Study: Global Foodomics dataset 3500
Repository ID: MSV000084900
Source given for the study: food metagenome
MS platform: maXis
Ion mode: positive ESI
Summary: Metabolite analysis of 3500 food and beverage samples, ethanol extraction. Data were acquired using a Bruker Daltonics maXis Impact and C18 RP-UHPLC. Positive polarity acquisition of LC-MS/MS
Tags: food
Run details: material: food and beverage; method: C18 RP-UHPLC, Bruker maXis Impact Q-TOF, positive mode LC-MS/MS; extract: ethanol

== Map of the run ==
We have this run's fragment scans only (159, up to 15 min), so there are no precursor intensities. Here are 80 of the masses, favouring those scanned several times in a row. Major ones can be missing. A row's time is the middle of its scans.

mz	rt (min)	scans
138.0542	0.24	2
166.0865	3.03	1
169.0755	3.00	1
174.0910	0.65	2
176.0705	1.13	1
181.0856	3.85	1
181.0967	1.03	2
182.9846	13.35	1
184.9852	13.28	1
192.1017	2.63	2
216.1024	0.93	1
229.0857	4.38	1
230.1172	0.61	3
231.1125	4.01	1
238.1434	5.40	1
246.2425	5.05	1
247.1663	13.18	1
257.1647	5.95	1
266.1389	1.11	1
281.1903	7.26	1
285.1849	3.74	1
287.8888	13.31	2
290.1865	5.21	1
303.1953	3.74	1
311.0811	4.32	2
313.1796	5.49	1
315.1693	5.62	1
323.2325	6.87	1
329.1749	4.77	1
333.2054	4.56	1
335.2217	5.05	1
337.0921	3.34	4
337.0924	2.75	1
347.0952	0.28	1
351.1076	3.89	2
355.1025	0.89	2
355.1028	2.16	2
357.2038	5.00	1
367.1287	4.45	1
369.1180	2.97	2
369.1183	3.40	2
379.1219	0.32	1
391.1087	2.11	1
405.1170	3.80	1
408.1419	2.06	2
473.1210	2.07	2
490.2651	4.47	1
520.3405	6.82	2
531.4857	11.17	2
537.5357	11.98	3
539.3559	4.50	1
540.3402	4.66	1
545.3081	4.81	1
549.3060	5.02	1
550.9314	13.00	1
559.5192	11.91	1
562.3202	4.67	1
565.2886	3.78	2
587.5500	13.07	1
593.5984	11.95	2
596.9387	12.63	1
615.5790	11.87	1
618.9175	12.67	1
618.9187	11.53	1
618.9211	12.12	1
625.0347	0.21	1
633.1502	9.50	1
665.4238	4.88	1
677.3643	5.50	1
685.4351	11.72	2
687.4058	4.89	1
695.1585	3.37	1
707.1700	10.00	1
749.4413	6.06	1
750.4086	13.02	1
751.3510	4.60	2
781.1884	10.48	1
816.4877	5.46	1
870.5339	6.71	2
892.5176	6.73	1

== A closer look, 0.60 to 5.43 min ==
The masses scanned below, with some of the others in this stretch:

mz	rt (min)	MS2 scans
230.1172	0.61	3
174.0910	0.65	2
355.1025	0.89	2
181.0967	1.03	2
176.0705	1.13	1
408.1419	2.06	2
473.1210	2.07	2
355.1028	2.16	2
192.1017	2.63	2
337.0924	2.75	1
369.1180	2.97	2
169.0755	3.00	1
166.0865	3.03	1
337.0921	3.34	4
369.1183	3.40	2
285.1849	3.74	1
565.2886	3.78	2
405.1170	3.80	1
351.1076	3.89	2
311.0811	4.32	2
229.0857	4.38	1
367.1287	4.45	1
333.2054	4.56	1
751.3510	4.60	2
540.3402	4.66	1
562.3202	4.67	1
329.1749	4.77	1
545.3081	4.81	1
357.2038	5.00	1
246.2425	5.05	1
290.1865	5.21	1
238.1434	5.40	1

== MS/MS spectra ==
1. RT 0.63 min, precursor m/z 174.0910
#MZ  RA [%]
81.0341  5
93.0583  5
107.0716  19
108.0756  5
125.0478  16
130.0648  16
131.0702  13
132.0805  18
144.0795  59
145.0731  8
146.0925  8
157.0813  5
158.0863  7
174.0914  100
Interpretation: Ion formula probably C11H12NO+. A better scan would help confirm this.
Peak formulas, by exact mass:
- 174.0914 = C11H12NO+ (precursor)
- 144.0795 = C10H10N+ loss of CH2O
- 132.0805 = C9H10N+ loss of C2H2O
- 130.0648 = C9H8N+ loss of C2H4O
- 107.0716 = C7H9N+•
- 81.0341 = C5H5O+ loss of C6H7N

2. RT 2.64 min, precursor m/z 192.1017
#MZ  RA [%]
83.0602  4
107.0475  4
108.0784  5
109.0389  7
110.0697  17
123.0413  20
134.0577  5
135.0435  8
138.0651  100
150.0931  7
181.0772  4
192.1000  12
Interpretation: The ion is C11H14NO2+. A better scan would help confirm this. Some main peaks are unassigned, so the spectrum may be mixed.

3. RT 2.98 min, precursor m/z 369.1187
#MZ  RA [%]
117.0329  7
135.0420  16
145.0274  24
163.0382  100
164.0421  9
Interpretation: Likely formula C17H20O9 ([M+H]+, ion C17H21O9+). Likely class: Cinnamic acids and derivatives.
Peak formulas, by exact mass:
- 163.0382 = C9H7O3+
- 145.0274 = C9H5O2+
- 117.0329 = C8H5O+

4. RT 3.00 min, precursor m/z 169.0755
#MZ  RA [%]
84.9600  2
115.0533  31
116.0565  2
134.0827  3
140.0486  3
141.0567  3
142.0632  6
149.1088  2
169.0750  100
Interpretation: Tentatively Norharman, c1ccc2c(c1)[nH]c1cnccc12 (C11H8N2, [M+H]+). Likely class: Indoles and derivatives.
Peak formulas, by exact mass:
- 169.0750 = C11H9N2+ (precursor)
- 142.0632 = C10H8N+ loss of HCN
- 140.0486 = C10H6N+ loss of CH3N
- 115.0533 = C9H7+ loss of C2H2N2
Structure candidates for C11H8N2 [M+H]+, most likely first:
- 58% Norharman, c1ccc2c(c1)[nH]c1cnccc12
- 5% 5-Carboline, c1ccc2c(c1)[nH]c1ccncc12
- 37% not listed

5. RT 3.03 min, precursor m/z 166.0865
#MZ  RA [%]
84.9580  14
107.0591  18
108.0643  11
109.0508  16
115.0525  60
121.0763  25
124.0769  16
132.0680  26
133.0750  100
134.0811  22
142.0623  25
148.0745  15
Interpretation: Likely formula C9H11NO2 ([M+H]+, ion C9H12NO2+). Some main peaks are unassigned, so the spectrum may be mixed.

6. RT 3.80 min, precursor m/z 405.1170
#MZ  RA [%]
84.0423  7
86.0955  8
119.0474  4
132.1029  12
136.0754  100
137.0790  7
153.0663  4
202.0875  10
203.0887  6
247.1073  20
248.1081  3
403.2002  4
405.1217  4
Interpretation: Ranked ion formulas (unconfirmed): C19H16F3N4O3+ 0.13. Low-mass fragments fit 86.0955 C5H12N+.

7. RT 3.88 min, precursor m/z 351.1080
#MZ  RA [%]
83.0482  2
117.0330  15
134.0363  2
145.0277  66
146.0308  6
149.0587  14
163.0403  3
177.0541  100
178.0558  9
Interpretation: The ion is C17H19O8+. Likely class: Cinnamic acids and derivatives.
Peak formulas, by exact mass:
- 177.0541 = C10H9O3+ loss of C7H10O5
- 149.0587 = C9H9O2+
- 145.0277 = C9H5O2+
- 117.0330 = C8H5O+

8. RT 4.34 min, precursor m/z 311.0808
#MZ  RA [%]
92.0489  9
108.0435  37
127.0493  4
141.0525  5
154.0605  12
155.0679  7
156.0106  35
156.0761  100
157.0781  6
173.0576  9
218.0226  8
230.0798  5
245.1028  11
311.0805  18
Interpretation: [M+H]+ of C12H14N4O4S, probably Sulfadimethoxine, COc1cc(NS(=O)(=O)c2ccc(N)cc2)nc(OC)n1. Likely class: Benzene and substituted derivatives.
Peak formulas, by exact mass:
- 311.0805 = C12H15N4O4S+ (precursor)
- 245.1028 = C12H13N4O2+ loss of H2O2S
- 218.0226 = C6H8N3O4S+ loss of C6H7N
- 156.0761 = C6H10N3O2+ loss of C6H5NO2S
- 156.0106 = C6H6NO2S+ loss of C6H9N3O2
- 154.0605 = C6H8N3O2+ loss of C6H7NO2S
- 108.0435 = C6H6NO+
- 92.0489 = C6H6N+
Structure candidates for C12H14N4O4S [M+H]+, most likely first:
- 79% Sulfadimethoxine, COc1cc(NS(=O)(=O)c2ccc(N)cc2)nc(OC)n1
- 9% sulphamoprine, COc1cc(OC)nc(NS(=O)(=O)c2ccc(N)cc2)n1
- 5% Sulfadoxine, COc1ncnc(NS(=O)(=O)c2ccc(N)cc2)c1OC
- 7% not listed

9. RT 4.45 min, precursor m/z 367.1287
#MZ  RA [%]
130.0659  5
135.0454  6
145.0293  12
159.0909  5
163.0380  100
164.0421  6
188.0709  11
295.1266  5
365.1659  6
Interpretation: [M+H]+ of C20H18N2O5, probably N-Caffeoyltryptophan, O=C(C=Cc1ccc(O)c(O)c1)NC(Cc1c[nH]c2ccccc12)C(=O)O. Likely class: Carboxylic acids and derivatives.
Peak formulas, by exact mass:
- 188.0709 = C11H10NO2+ loss of C9H9NO3
- 163.0380 = C9H7O3+ caffeoyl acylium
- 159.0909 = C10H11N2+ tryptophan immonium
Structure candidates for C20H18N2O5 [M+H]+, most likely first:
- 77% N-Caffeoyltryptophan, O=C(C=Cc1ccc(O)c(O)c1)NC(Cc1c[nH]c2ccccc12)C(=O)O
- 3% NC(Cc1c[nH]c2ccccc12)C(=O)OC(=O)C=Cc1ccc(O)c(O)c1
- 20% not listed

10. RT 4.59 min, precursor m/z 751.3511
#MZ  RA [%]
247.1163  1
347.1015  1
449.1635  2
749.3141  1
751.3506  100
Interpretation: Ion formula probably C36H56NaO15+.
Peak formulas, by exact mass:
- 751.3506 = C36H56NaO15+ (precursor)
- 247.1163 = C11H19O6+
Structure candidates for C36H56O15 [M+Na]+, most likely first:
- 22% C=C1C2CCC3C4(C)CC(OC5OC(CO)C(O)C(OC6OC(CO)C(O)C(O)C6O)C5OC(=O)CC(C)C)CC(C(=O)O)C4CCC3(C2)C1O
- 78% not listed

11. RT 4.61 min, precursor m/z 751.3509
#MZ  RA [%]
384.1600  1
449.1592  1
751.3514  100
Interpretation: Ion formula probably C36H56NaO15+. A better scan would help confirm this.
Structure candidates for C36H56O15 [M+Na]+, most likely first:
- 10% C=C1C2CCC3C4(C)CC(OC5OC(CO)C(O)C(OC6OC(CO)C(O)C(O)C6O)C5OC(=O)CC(C)C)CC(C(=O)O)C4CCC3(C2)C1O
- 90% not listed

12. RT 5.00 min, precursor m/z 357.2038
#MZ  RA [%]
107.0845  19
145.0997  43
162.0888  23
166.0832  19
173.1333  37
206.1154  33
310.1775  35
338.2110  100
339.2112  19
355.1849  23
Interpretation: The ion is C20H30NaO4+. Another ion of the same compound would help confirm this.

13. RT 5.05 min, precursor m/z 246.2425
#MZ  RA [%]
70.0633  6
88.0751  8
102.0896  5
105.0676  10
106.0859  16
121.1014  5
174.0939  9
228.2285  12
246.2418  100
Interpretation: The ion is C14H32NO2+. A better scan would help confirm this.

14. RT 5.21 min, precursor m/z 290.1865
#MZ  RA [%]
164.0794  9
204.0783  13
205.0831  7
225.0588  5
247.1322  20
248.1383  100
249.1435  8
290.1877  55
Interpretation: Ranked ion formulas (unconfirmed): C14H29NO3P+ 0.10. Losses from the precursor: C3H6 to 248.1383.

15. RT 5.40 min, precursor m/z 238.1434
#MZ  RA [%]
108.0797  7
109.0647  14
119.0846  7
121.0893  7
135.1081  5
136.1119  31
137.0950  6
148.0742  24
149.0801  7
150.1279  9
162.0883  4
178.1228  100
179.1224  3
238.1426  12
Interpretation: Likely formula C13H19NO3 ([M+H]+, ion C13H20NO3+).
Peak formulas, by exact mass:
- 238.1426 = C13H20NO3+ (precursor)
- 178.1228 = C11H16NO+ loss of C2H4O2
- 150.1279 = C10H16N+ loss of C3H4O3
- 148.0742 = C9H10NO+ loss of C4H10O2
- 137.0950 = C9H13O+ loss of C4H7NO2
- 136.1119 = C9H14N+ loss of C4H6O3
- 119.0846 = C9H11+ loss of C4H9NO3
- 109.0647 = C7H9O+ loss of C6H11NO2
- 108.0797 = C7H10N+ loss of C6H10O3

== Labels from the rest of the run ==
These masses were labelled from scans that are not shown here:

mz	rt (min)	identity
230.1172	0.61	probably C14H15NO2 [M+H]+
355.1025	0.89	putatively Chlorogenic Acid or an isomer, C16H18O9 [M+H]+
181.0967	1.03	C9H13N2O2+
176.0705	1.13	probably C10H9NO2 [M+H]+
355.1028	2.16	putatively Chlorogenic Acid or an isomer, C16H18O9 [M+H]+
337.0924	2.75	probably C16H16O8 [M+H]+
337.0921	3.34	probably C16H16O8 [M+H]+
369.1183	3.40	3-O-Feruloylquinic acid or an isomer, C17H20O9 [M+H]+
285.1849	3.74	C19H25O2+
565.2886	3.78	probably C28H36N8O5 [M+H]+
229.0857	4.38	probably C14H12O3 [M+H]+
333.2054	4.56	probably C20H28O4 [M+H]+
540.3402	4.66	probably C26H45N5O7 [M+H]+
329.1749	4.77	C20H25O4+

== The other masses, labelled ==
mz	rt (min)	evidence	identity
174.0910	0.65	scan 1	tentatively C11H12NO+
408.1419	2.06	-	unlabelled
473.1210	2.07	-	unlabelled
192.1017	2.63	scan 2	probably C11H14NO2+ (the spectrum may be mixed)
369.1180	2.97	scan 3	probably C17H20O9 [M+H]+
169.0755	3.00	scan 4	tentatively Norharman, C11H8N2 [M+H]+
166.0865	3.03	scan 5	probably C9H11NO2 [M+H]+ (the spectrum may be mixed)
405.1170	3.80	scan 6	unlabelled
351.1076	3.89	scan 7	C17H19O8+
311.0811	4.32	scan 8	likely Sulfadimethoxine, C12H14N4O4S [M+H]+, often an added standard
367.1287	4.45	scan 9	likely N-Caffeoyltryptophan, C20H18N2O5 [M+H]+
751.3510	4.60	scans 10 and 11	tentatively C36H56NaO15+
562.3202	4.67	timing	probably [M+Na]+ of the molecule that gives 540.3402 (C26H45N5O7)
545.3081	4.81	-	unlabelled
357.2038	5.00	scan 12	probably C20H30NaO4+
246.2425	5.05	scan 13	probably C14H32NO2+
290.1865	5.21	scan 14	unlabelled
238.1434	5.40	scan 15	probably C13H19NO3 [M+H]+

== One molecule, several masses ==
- At 4.66 min, 2 masses probably come from one molecule, C26H45N5O7: 540.3402 [M+H]+ and 562.3202 [M+Na]+.